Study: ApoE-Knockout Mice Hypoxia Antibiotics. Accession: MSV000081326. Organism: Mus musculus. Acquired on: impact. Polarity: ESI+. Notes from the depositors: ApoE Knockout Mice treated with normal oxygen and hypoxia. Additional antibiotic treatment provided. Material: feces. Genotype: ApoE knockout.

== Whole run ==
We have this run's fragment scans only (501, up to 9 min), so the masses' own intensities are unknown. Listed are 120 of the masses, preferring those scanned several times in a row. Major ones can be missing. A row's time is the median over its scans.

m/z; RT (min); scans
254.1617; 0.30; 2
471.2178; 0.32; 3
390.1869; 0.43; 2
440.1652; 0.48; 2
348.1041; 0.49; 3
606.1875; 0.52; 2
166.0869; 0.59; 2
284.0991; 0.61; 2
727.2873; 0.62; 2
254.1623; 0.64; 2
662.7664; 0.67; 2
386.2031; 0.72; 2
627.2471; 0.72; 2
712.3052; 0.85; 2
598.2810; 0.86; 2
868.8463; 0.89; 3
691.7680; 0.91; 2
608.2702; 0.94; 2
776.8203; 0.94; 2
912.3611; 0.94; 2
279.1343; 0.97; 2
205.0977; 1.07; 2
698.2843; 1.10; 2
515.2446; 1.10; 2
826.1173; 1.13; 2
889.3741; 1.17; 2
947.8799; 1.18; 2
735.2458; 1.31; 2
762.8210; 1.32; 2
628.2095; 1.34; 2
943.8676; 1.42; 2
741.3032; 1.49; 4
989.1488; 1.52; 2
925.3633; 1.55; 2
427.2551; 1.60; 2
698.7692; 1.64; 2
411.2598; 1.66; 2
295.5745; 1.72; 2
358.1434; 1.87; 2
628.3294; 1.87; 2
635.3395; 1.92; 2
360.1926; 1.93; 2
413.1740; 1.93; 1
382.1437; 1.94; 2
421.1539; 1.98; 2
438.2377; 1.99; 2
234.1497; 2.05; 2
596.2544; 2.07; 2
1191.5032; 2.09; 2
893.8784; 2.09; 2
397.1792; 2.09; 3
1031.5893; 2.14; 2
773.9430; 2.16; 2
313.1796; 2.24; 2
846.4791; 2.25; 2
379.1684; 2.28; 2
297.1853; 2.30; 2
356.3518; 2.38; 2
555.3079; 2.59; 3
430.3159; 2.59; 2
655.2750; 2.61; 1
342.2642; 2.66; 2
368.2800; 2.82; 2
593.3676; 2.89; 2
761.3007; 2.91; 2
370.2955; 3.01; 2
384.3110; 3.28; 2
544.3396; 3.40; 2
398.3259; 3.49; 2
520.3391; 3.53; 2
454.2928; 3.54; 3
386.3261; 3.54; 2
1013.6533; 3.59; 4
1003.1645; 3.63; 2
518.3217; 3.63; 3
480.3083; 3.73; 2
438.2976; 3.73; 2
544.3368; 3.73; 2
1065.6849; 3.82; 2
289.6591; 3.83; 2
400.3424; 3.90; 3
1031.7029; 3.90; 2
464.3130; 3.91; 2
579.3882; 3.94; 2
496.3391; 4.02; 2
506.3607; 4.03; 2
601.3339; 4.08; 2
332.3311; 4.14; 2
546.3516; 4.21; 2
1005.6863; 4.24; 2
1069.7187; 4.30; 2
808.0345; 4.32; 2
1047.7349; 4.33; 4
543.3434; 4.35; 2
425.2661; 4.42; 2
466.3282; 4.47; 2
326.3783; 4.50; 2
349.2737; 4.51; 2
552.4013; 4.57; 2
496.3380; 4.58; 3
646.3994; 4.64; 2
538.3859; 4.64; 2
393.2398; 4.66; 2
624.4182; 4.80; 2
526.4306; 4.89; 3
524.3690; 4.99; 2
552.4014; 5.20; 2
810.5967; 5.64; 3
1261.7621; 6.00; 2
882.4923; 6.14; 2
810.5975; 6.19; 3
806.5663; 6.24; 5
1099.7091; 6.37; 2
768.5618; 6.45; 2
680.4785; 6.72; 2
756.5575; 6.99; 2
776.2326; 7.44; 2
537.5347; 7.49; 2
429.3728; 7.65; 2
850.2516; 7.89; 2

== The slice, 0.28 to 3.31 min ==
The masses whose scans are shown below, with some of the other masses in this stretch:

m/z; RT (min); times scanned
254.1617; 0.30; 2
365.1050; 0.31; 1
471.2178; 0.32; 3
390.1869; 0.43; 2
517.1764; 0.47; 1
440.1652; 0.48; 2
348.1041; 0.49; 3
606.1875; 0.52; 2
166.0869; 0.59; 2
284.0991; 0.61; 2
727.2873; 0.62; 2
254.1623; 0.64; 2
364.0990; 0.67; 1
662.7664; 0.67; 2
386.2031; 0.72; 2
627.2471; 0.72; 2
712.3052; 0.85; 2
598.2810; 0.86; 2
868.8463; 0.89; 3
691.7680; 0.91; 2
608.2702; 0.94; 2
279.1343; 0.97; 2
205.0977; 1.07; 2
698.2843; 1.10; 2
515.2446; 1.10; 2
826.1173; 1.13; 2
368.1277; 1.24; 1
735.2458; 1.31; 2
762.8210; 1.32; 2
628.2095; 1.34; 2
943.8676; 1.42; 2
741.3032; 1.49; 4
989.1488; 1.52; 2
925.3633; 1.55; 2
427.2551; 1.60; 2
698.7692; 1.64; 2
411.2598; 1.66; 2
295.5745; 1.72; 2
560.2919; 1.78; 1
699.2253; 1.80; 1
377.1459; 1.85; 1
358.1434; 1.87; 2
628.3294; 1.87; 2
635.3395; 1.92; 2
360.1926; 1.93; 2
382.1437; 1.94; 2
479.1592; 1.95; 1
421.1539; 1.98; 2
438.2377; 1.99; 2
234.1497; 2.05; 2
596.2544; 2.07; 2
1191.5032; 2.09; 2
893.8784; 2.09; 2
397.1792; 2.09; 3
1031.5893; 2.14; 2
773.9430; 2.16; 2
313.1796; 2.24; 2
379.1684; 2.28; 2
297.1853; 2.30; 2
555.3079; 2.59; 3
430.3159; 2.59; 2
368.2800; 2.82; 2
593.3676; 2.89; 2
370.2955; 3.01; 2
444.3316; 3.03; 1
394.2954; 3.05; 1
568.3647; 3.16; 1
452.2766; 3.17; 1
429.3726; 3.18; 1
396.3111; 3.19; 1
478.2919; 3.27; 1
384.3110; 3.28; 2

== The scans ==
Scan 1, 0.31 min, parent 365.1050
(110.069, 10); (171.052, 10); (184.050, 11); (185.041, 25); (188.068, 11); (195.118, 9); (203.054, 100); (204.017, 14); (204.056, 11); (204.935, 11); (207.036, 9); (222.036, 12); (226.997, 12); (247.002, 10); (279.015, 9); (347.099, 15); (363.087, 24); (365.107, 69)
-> Ion formula C12H22NaO11+; adduct and structure open.
Fragment ions: m/z 185.041 C6H10NaO5+ | m/z 203.054 C6H12NaO6+ | m/z 365.107 precursor

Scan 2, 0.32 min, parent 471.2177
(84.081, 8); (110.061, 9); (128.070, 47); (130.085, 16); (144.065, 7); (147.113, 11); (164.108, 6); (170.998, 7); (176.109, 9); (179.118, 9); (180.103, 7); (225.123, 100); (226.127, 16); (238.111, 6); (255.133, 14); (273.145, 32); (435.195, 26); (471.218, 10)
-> Ion formula C18H35N2O12+; adduct and structure open.
Fragment ions: m/z 84.081 C5H10N+ | m/z 110.061 C6H8NO+ | m/z 128.070 C6H10NO2+ | m/z 130.085 C6H12NO2+ | m/z 144.065 C6H10NO3+ | m/z 147.113 C6H15N2O2+ | m/z 164.108 C10H14NO+ | m/z 179.118 C10H15N2O+ | m/z 180.103 C10H14NO2+ | m/z 225.123 C11H17N2O3+ | m/z 255.133 C12H19N2O4+ | m/z 273.145 C12H21N2O5+ | m/z 435.195 C18H31N2O10+ (2 H2O lost) | m/z 471.218 precursor

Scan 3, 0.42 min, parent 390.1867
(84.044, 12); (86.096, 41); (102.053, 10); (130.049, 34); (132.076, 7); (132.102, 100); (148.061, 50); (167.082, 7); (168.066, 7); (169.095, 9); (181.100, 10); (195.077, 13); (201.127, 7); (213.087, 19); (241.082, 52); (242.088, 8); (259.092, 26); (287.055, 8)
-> C16H28N3O8+; most likely C16H27N3O8 as [M+H]+. No structure assigned.
Fragment ions: m/z 84.044 C4H6NO+ | m/z 86.096 C5H12N+ | m/z 130.049 C5H8NO3+ | m/z 132.076 C4H10N3O2+ | m/z 132.102 C6H14NO2+ | m/z 148.061 C5H10NO4+ | m/z 167.082 C8H11N2O2+ | m/z 168.066 C8H10NO3+ | m/z 181.100 C14H13+ | m/z 195.077 C9H11N2O3+ | m/z 201.127 C14H17O+ | m/z 213.087 C9H13N2O4+ | m/z 241.082 C10H13N2O5+ | m/z 259.092 C10H15N2O6+
Structure candidates for C16H27N3O8 [M+H]+, most likely first: Glu-Glu-Ile, CCC(C)C(NC(=O)C(CCC(=O)O)NC(=O)C(N)CCC(=O)O)C(=O)O: 0.13 | Glu-Glu-Leu, CC(C)CC(NC(=O)C(CCC(=O)O)NC(=O)C(N)CCC(=O)O)C(=O)O: 0.09 | other: 0.78

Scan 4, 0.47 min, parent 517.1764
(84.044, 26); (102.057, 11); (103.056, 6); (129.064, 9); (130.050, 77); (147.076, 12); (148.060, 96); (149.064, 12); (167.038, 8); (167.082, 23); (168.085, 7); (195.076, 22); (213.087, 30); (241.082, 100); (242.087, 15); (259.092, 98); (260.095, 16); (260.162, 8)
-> Ion formula C20H29N4O12+; adduct and structure open. Class: Carboxylic acids and derivatives.
Fragment ions: m/z 84.044 C4H6NO+ | m/z 130.050 C5H8NO3+ | m/z 147.076 C5H11N2O3+ | m/z 148.060 C5H10NO4+ | m/z 167.082 C8H11N2O2+ | m/z 195.076 C9H11N2O3+ | m/z 213.087 C9H13N2O4+ | m/z 241.082 C10H13N2O5+ | m/z 259.092 C10H15N2O6+

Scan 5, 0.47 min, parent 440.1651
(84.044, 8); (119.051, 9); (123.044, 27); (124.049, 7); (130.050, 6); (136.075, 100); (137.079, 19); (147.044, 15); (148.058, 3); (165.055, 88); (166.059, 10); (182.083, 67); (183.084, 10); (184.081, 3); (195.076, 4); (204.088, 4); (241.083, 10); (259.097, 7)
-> C19H26N3O9+; most likely C19H25N3O9 as [M+H]+. No structure assigned.
Fragment ions: m/z 84.044 C4H6NO+ | m/z 123.044 C7H7O2+ | m/z 130.050 C5H8NO3+ | m/z 136.075 C8H10NO+ | m/z 147.044 C9H7O2+ | m/z 165.055 C9H9O3+ | m/z 195.076 C9H11N2O3+ | m/z 241.083 C10H13N2O5+ | m/z 259.097 C15H15O4+
Structure candidates for C19H25N3O9 [M+H]+, most likely first: Glu-Glu-Tyr, NC(CCC(=O)O)C(=O)NC(CCC(=O)O)C(=O)NC(Cc1ccc(O)cc1)C(=O)O: 0.43 | other: 0.57

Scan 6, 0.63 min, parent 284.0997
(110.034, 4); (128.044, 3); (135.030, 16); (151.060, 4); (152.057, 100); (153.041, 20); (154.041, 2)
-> C10H14N5O5+; most likely C10H13N5O5 as [M+H]+. No structure assigned.
Fragment ions: m/z 152.057 C5H6N5O+ | m/z 153.041 C5H5N4O2+
Structure candidates for C10H13N5O5 [M+H]+, most likely first: Guanosine, Nc1nc2c(ncn2C2OC(CO)C(O)C2O)c(=O)[nH]1: 0.43 | other: 0.57

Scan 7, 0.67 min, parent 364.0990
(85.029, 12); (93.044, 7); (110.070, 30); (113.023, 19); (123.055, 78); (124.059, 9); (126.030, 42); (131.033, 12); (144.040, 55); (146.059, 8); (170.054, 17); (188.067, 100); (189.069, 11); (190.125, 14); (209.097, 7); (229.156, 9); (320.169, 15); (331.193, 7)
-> C12H18N3O10+; most likely C12H17N3O10 as [M+H]+. No structure assigned.
Fragment ions: m/z 85.029 C4H5O2+ | m/z 93.044 C5H5N2+ | m/z 110.070 C5H8N3+ | m/z 113.023 C5H5O3+ | m/z 123.055 C6H7N2O+ | m/z 126.030 C4H4N3O2+ | m/z 131.033 C5H7O4+ | m/z 144.040 C4H6N3O3+ | m/z 146.059 C9H8NO+ | m/z 188.067 C6H10N3O4+
Structure candidates for C12H17N3O10 [M+H]+, most likely first: O=C(O)C1OC(OCCn2c([N+](=O)[O-])cnc2CO)C(O)C(O)C1O: 0.48 | O=C(O)C1OC(OCc2ncc([N+](=O)[O-])n2CCO)C(O)C(O)C1O (in silico): 0.08 | other: 0.44

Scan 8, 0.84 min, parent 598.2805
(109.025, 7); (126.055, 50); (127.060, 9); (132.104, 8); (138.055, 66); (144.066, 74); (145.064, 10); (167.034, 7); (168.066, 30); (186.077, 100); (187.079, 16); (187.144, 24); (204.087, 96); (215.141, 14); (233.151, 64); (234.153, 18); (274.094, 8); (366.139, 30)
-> C24H44N3O14+; most likely C24H43N3O14 as [M+H]+. No structure assigned.
Fragment ions: m/z 126.055 C6H8NO2+ | m/z 138.055 C7H8NO2+ | m/z 144.066 C6H10NO3+ | m/z 145.064 C10H9O+ | m/z 167.034 C8H7O4+ | m/z 168.066 C8H10NO3+ | m/z 186.077 C8H12NO4+ | m/z 187.144 C9H19N2O2+ | m/z 204.087 C8H14NO5+ | m/z 233.151 C10H21N2O4+ | m/z 366.139 C14H24NO10+
Structure candidates for C24H43N3O14 [M+H]+, most likely first: CCC(C)C(NC(=O)C(N)C(C)OC1OC(CO)C(O)C(OC2OC(CO)C(O)C(O)C2O)C1NC(C)=O)C(=O)O (in silico): 0.08 | CC(=O)NC1C(OC(C)C(N)C(=O)NC(CC(C)C)C(=O)O)OC(CO)C(O)C1OC1OC(CO)C(O)C(O)C1O (in silico): 0.04 | other: 0.88

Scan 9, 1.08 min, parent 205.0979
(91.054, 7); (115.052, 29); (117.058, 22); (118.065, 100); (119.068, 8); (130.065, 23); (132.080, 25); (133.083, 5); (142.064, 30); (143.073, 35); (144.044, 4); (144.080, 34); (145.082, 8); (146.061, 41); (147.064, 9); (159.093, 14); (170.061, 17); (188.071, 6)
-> [M+H]+ of Tryptophan (C11H12N2O2); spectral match. c12ccccc1c(CC(N)C(=O)O)c[nH]2.
Fragment ions: m/z 91.054 C7H7+ | m/z 118.065 C8H8N+ (*c1c[nH]c2ccccc12) | m/z 130.065 C9H8N+ indolylmethyl (quinolinium) | m/z 132.080 C9H10N+ (*Cc1c[nH]c2ccccc12) | m/z 142.064 C10H8N+ (CH5NO2 lost) | m/z 144.080 C10H10N+ (CH3NO2 lost) | m/z 146.061 C9H8NO+ (C2H5NO lost) | m/z 170.061 C11H8NO+ (H2O + NH3 lost)

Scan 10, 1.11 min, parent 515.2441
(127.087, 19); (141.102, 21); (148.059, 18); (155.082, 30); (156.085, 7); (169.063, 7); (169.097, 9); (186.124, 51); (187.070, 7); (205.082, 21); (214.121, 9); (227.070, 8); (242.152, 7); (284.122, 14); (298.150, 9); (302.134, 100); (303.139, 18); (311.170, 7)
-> C21H35N6O9+; most likely C21H34N6O9 as [M+H]+. No structure assigned. Class: Carboxylic acids and derivatives.
Fragment ions: m/z 127.087 C6H11N2O+ | m/z 141.102 C7H13N2O+ | m/z 155.082 C7H11N2O2+ | m/z 169.097 C8H13N2O2+ | m/z 186.124 C8H16N3O2+ | m/z 187.070 C7H11N2O4+ | m/z 227.070 C14H11O3+ | m/z 302.134 C12H20N3O6+
Structure candidates for C21H34N6O9 [M+H]+, most likely first: CC(C)C(NC(=O)C(N)CC(N)=O)C(=O)N1CCCC1C(=O)NCC(=O)NC(CCC(=O)O)C(=O)O (in silico): 0.21 | other: 0.79

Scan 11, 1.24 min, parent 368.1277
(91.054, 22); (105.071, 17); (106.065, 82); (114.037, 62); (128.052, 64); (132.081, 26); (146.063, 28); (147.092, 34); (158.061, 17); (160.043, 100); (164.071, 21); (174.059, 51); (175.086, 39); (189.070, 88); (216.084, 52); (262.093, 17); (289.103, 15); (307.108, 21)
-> C16H22N3O5S+; most likely C16H21N3O5S as [M+H]+. No structure assigned. Class: Carboxylic acids and derivatives.
Fragment ions: m/z 91.054 C7H7+ | m/z 105.071 C8H9+ | m/z 106.065 C7H8N+ | m/z 114.037 C5H8NS+ | m/z 128.052 C6H10NS+ | m/z 132.081 C9H10N+ | m/z 146.063 C6H12NOS+ | m/z 147.092 C9H11N2+ | m/z 158.061 C10H8NO+ | m/z 160.043 C6H10NO2S+ | m/z 164.071 C9H10NO2+ | m/z 174.059 C7H12NO2S+ | m/z 175.086 C10H11N2O+ | m/z 216.084 C13H14NS+
Structure candidates for C16H21N3O5S [M+H]+, most likely first: CC1(C)SC(C(NC(=O)C(N)c2ccccc2)C(=O)O)NC1C(=O)O: 0.48 | other: 0.52

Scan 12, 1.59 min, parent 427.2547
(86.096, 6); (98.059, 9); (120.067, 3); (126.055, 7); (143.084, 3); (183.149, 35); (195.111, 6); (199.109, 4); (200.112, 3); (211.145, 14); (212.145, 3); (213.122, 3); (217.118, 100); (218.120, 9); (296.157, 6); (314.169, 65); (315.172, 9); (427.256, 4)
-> C20H35N4O6+; most likely C20H34N4O6 as [M+H]+. No structure assigned.
Fragment ions: m/z 86.096 C5H12N+ | m/z 126.055 C6H8NO2+ | m/z 183.149 C10H19N2O+ | m/z 211.145 C11H19N2O2+ | m/z 217.118 C9H17N2O4+ | m/z 314.169 C14H24N3O5+ | m/z 427.256 precursor
Structure candidates for C20H34N4O6 [M+H]+, most likely first: CC(C)CC(N)C(=O)N1CCCC1C(=O)N1CCCC1C(=O)NC(C(=O)O)C(C)O (in silico): 0.12 | CCC(C)C(N)C(=O)N1CCCC1C(=O)N1CCCC1C(=O)NC(C(=O)O)C(C)O (in silico): 0.08 | other: 0.80

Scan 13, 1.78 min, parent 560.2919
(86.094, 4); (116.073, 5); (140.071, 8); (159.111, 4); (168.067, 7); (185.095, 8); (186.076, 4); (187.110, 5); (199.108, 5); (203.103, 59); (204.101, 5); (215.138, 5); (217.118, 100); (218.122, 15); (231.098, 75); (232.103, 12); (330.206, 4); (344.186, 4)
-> C24H42N5O10+; most likely C24H41N5O10 as [M+H]+. No structure assigned. Class: Polypeptides.
Fragment ions: m/z 140.071 C7H10NO2+ | m/z 185.095 C13H13O+ | m/z 199.108 C9H15N2O3+ | m/z 203.103 C8H15N2O4+ | m/z 204.101 C12H14NO2+ | m/z 215.138 C10H19N2O3+ | m/z 217.118 C9H17N2O4+ | m/z 231.098 C9H15N2O5+ | m/z 330.206 C20H28NO3+
Structure candidates for C24H41N5O10 [M+H]+, most likely first: CCC(C)C(NC(=O)C(CCC(=O)O)NC(=O)C(N)C(C)O)C(=O)N1CCCC1C(=O)NC(C(=O)O)C(C)O (in silico): 0.12 | CC(C)CC(NC(=O)C(CCC(=O)O)NC(=O)C(N)C(C)O)C(=O)N1CCCC1C(=O)NC(C(=O)O)C(C)O (in silico): 0.07 | other: 0.81

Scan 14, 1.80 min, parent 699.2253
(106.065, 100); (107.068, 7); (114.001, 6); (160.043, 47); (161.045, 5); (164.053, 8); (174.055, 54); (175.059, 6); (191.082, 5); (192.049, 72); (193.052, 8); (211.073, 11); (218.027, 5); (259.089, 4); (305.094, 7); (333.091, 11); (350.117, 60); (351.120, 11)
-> Ion formula C32H39N6O8S2+; adduct and structure open.
Fragment ions: m/z 106.065 C7H8N+ | m/z 114.001 C4H4NOS+ | m/z 160.043 C6H10NO2S+ | m/z 164.053 C9H10NS+ | m/z 174.055 C10H8NO2+ | m/z 191.082 C10H11N2O2+ | m/z 192.049 C10H10NOS+

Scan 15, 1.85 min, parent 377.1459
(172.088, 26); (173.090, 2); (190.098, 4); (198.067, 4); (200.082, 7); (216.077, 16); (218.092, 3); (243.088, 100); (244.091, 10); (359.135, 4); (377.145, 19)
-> Neutral formula C17H20N4O6 ([M+H]+); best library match Riboflavin, SMILES Cc1cc2nc3c(=O)[nH]c(=O)nc-3n(CC(O)C(O)C(O)CO)c2cc1C.
Fragment ions: m/z 172.088 C10H10N3+ | m/z 190.098 C10H12N3O+ | m/z 198.067 C11H8N3O+ | m/z 200.082 C11H10N3O+ | m/z 216.077 C11H10N3O2+ | m/z 218.092 C11H12N3O2+ | m/z 377.145 precursor

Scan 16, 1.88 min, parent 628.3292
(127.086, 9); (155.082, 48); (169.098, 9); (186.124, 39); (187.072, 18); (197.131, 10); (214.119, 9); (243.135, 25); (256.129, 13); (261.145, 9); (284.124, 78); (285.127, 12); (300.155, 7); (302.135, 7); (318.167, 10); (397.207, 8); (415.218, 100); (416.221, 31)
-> C27H46N7O10+; most likely C27H45N7O10 as [M+H]+. No structure assigned.
Fragment ions: m/z 127.086 C6H11N2O+ | m/z 155.082 C7H11N2O2+ | m/z 169.098 C8H13N2O2+ | m/z 186.124 C8H16N3O2+ | m/z 214.119 C9H16N3O3+ | m/z 415.218 C18H31N4O7+
Structure candidates for C27H45N7O10 [M+H]+, most likely first: CCC(C)C(NC(=O)C(CCC(=O)O)NC(=O)CNC(=O)C1CCCN1C(=O)C(NC(=O)C(N)CC(N)=O)C(C)C)C(=O)O (in silico): 0.08 | CC(C)CC(NC(=O)C(CCC(=O)O)NC(=O)CNC(=O)C1CCCN1C(=O)C(NC(=O)C(N)CC(N)=O)C(C)C)C(=O)O (in silico): 0.03 | other: 0.89

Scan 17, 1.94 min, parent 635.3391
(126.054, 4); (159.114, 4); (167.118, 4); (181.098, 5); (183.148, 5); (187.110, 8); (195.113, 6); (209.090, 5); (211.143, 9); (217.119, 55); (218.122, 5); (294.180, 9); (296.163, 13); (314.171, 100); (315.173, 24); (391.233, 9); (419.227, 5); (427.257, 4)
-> C30H47N6O9+; most likely C30H46N6O9 as [M+H]+. No structure assigned.
Fragment ions: m/z 126.054 C6H8NO2+ | m/z 167.118 C9H15N2O+ | m/z 181.098 C9H13N2O2+ | m/z 195.113 C10H15N2O2+ | m/z 294.180 C15H24N3O3+ | m/z 314.171 C14H24N3O5+
Structure candidates for C30H46N6O9 [M+H]+, most likely first: CC(C)CC(NC(=O)C1CCCN1C(=O)C1CCC(=O)N1)C(=O)N1CCCC1C(=O)N1CCCC1C(=O)NC(C(=O)O)C(C)O (in silico): 0.13 | CCC(C)C(NC(=O)C1CCCN1C(=O)C1CCC(=O)N1)C(=O)N1CCCC1C(=O)N1CCCC1C(=O)NC(C(=O)O)C(C)O (in silico): 0.03 | other: 0.84

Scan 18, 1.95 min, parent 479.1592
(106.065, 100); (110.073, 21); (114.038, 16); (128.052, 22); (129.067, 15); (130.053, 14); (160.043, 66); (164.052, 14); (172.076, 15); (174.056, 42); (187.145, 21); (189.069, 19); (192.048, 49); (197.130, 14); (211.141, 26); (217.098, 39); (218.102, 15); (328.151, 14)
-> Ion formula C21H27N4O7S+; adduct and structure open.
Fragment ions: m/z 106.065 C7H8N+ | m/z 114.038 C5H8NS+ | m/z 128.052 C6H10NS+ | m/z 160.043 C6H10NO2S+ | m/z 164.052 C9H10NS+ | m/z 172.076 C11H10NO+ | m/z 187.145 C9H19N2O2+ | m/z 192.048 C10H10NOS+ | m/z 211.141 C6H19N4O4+ | m/z 217.098 C12H13N2O2+ | m/z 328.151 C14H22N3O6+

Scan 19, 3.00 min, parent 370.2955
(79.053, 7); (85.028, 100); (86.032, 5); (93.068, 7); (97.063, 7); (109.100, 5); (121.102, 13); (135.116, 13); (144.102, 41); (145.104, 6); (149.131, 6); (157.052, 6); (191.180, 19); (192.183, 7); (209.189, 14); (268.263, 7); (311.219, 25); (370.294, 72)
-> CAR 14:1, C21H39NO4, [M+H]+; acylcarnitine by its class-specific fragments.
Fragment ions: m/z 85.028 C4H5O2+ | m/z 121.102 C9H13+ | m/z 135.116 C10H15+ | m/z 144.102 C7H14NO2+ | m/z 149.131 C11H17+ | m/z 191.180 C14H23+ | m/z 209.189 C14H25O+ | m/z 268.263 C17H34NO+ | m/z 370.294 precursor

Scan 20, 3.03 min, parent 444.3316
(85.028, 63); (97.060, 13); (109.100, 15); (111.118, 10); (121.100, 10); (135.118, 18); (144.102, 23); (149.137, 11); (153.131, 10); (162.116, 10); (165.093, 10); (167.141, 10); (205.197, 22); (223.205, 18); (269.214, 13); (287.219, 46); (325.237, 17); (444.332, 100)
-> CAR 17:1;O2, C24H45NO6, [M+H]+; acylcarnitine by its class-specific fragments.
Fragment ions: m/z 85.028 C4H5O2+ | m/z 109.100 C8H13+ | m/z 144.102 C7H14NO2+ | m/z 205.197 C15H25+ | m/z 223.205 C15H27O+ | m/z 287.219 C16H31O4+ | m/z 325.237 C19H33O4+ | m/z 444.332 precursor

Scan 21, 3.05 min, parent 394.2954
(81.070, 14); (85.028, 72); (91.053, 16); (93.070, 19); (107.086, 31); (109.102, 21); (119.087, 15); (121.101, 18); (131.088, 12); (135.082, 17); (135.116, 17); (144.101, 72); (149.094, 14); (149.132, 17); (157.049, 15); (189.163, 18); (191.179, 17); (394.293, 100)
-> Ion formula C23H40NO4+; adduct and structure open. Class: Fatty Acyls.
Fragment ions: m/z 81.070 C6H9+ | m/z 85.028 C4H5O2+ | m/z 91.053 C7H7+ | m/z 93.070 C7H9+ | m/z 107.086 C8H11+ | m/z 109.102 C8H13+ | m/z 121.101 C9H13+ | m/z 135.082 C9H11O+ | m/z 135.116 C10H15+ | m/z 144.101 C7H14NO2+ | m/z 149.132 C11H17+ | m/z 157.049 C7H9O4+ | m/z 189.163 C14H21+ | m/z 191.179 C14H23+ | m/z 394.293 precursor

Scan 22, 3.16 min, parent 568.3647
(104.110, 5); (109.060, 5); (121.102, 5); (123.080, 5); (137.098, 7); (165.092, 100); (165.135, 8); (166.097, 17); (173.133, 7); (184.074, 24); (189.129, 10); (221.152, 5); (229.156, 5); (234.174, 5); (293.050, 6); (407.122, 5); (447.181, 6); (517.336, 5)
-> Tentative composition C31H54NO6S+.
Fragment ions: m/z 121.102 C9H13+ | m/z 123.080 C8H11O+ | m/z 165.092 C10H13O2+ | m/z 173.133 C13H17+ | m/z 189.129 C13H17O+ | m/z 221.152 C14H21O2+

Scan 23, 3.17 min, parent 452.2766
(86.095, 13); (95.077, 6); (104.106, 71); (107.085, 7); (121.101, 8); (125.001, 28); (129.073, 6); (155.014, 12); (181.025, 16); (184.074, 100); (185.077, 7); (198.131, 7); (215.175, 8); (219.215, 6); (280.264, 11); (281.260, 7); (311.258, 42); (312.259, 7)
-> Tentative composition C21H43NO7P+.
Fragment ions: m/z 104.106 C5H14NO+ | m/z 107.085 C8H11+ | m/z 121.101 C9H13+ | m/z 125.001 C2H6O4P+ | m/z 181.025 C5H10O5P+ | m/z 184.074 C5H15NO4P+ | m/z 280.264 C18H34NO+ | m/z 311.258 C19H35O3+

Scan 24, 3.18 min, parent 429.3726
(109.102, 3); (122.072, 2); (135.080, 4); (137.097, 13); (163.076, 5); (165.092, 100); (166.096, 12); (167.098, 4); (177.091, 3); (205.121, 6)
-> C29H49O2+; most likely C29H48O2 as [M+H]+. No structure assigned. Class: Prenol lipids.
Fragment ions: m/z 137.097 C9H13O+ | m/z 163.076 C10H11O2+ | m/z 165.092 C10H13O2+ | m/z 205.121 C13H17O2+
Structure candidates for C29H48O2 [M+H]+, most likely first: Cc1c(C)c2c(c(C)c1O)CCC(C)(C=CCC(C)CCCC(C)CCCC(C)C)O2: 0.19 | Cc1c(C)c2c(c(C)c1O)CCC(C)(CCCC(C)CCCC(C)CCC1CC1C)O2: 0.05 | C=C(C)C(CCC(C)CCCC(C)C)CCC1(C)CCc2c(C)c(O)c(C)c(C)c2O1: 0.04 | CCCCCCCCCCCCCC=CCC1(C)CCc2c(C)c(O)c(C)c(C)c2O1: 0.03 | other: 0.69

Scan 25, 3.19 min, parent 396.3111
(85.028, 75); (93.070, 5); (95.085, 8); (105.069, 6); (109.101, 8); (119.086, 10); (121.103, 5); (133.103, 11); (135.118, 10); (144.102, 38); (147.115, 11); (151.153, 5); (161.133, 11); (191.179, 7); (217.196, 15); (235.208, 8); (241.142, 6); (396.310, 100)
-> C23H42NO4+; most likely C23H42NO4 as [M]+. No structure assigned.
Fragment ions: m/z 85.028 C4H5O2+ | m/z 93.070 C7H9+ | m/z 95.085 C7H11+ | m/z 105.069 C8H9+ | m/z 109.101 C8H13+ | m/z 119.086 C9H11+ | m/z 135.118 C10H15+ | m/z 144.102 C7H14NO2+ | m/z 161.133 C12H17+ | m/z 191.179 C14H23+ | m/z 217.196 C16H25+ | m/z 241.142 C13H21O4+ | m/z 396.310 precursor

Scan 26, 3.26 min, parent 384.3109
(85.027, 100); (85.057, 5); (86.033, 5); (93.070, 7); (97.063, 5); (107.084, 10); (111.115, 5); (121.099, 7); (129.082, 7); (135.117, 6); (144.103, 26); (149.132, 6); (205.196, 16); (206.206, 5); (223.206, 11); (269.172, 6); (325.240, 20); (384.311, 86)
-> [M+H]+ of CAR 15:1, C22H41NO4 (rule-based lipid annotation).
Fragment ions: m/z 85.027 C4H5O2+ | m/z 93.070 C7H9+ | m/z 107.084 C8H11+ | m/z 135.117 C10H15+ | m/z 144.103 C7H14NO2+ | m/z 149.132 C11H17+ | m/z 205.196 C15H25+ | m/z 223.206 C15H27O+ | m/z 325.240 C19H33O4+ (C3H9N lost) | m/z 384.311 precursor

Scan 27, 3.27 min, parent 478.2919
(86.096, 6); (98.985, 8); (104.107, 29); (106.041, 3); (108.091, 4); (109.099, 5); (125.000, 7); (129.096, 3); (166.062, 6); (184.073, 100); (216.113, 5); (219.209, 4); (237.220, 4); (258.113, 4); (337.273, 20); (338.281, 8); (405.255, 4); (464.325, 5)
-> Ion formula C23H45NO7P+; adduct and structure open. Class: Glycerophospholipids.
Fragment ions: m/z 86.096 C5H12N+ | m/z 98.985 H4O4P+ | m/z 104.107 C5H14NO+ | m/z 125.000 C2H6O4P+ | m/z 166.062 C5H13NO3P+ | m/z 184.073 C5H15NO4P+ | m/z 337.273 C21H37O3+ | m/z 338.281 C17H41NO3P+

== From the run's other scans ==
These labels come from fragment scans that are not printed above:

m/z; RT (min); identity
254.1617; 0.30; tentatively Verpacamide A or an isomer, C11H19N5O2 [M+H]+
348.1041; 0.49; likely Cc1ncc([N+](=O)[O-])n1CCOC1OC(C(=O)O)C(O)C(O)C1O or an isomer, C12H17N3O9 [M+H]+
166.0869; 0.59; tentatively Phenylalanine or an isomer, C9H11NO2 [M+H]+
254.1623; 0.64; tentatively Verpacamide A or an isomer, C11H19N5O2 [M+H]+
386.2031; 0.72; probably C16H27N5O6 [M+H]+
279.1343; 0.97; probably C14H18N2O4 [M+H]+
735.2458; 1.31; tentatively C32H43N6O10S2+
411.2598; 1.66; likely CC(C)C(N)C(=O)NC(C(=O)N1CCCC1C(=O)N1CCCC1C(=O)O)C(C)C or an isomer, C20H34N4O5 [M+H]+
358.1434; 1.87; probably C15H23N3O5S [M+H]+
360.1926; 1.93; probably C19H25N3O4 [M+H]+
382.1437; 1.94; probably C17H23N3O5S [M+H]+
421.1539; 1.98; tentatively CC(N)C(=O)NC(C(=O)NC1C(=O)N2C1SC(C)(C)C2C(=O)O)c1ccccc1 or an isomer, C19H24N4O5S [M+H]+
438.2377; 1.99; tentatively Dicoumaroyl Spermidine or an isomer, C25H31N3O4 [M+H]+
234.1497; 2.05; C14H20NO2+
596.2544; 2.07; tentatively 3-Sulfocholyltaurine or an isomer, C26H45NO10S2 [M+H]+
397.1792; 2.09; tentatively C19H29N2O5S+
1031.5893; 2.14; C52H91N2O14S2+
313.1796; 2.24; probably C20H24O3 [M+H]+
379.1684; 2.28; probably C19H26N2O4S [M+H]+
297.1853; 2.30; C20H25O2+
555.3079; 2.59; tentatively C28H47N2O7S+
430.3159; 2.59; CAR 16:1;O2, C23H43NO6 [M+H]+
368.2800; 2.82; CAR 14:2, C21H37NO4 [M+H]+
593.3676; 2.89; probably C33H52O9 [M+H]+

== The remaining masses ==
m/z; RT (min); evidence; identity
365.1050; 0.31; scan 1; C12H22NaO11+
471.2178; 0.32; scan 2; C18H35N2O12+
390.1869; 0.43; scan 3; probably C16H27N3O8 [M+H]+
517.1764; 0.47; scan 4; C20H29N4O12+
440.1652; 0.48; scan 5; probably C19H25N3O9 [M+H]+
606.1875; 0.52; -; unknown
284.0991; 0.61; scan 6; probably C10H13N5O5 [M+H]+
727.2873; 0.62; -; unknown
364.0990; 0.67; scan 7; probably C12H17N3O10 [M+H]+
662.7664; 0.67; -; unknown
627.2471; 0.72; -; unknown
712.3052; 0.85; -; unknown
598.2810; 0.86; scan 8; probably C24H43N3O14 [M+H]+
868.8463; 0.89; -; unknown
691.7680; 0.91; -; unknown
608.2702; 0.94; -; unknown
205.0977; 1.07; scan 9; putatively Tryptophan, C11H12N2O2 [M+H]+
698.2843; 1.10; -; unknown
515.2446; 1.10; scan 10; probably C21H34N6O9 [M+H]+
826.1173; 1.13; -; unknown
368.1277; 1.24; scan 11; probably C16H21N3O5S [M+H]+
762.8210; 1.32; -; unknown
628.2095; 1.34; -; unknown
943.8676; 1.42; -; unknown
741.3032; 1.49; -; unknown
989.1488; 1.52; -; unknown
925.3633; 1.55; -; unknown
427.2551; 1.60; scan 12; probably C20H34N4O6 [M+H]+
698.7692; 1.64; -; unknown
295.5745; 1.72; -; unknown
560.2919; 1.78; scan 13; probably C24H41N5O10 [M+H]+
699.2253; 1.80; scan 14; C32H39N6O8S2+
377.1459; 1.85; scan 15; putatively Riboflavin, C17H20N4O6 [M+H]+
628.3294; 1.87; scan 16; probably C27H45N7O10 [M+H]+
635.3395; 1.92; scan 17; probably C30H46N6O9 [M+H]+
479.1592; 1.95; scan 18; C21H27N4O7S+
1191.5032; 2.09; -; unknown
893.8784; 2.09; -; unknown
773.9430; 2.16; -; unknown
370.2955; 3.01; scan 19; CAR 14:1, C21H39NO4 [M+H]+
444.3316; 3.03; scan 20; CAR 17:1;O2, C24H45NO6 [M+H]+
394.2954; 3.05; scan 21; C23H40NO4+
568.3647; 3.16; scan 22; tentatively C31H54NO6S+
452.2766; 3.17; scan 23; tentatively C21H43NO7P+
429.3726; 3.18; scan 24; probably C29H48O2 [M+H]+
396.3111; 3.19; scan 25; probably C23H42NO4 [M]+
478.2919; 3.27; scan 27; C23H45NO7P+
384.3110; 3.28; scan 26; CAR 15:1, C22H41NO4 [M+H]+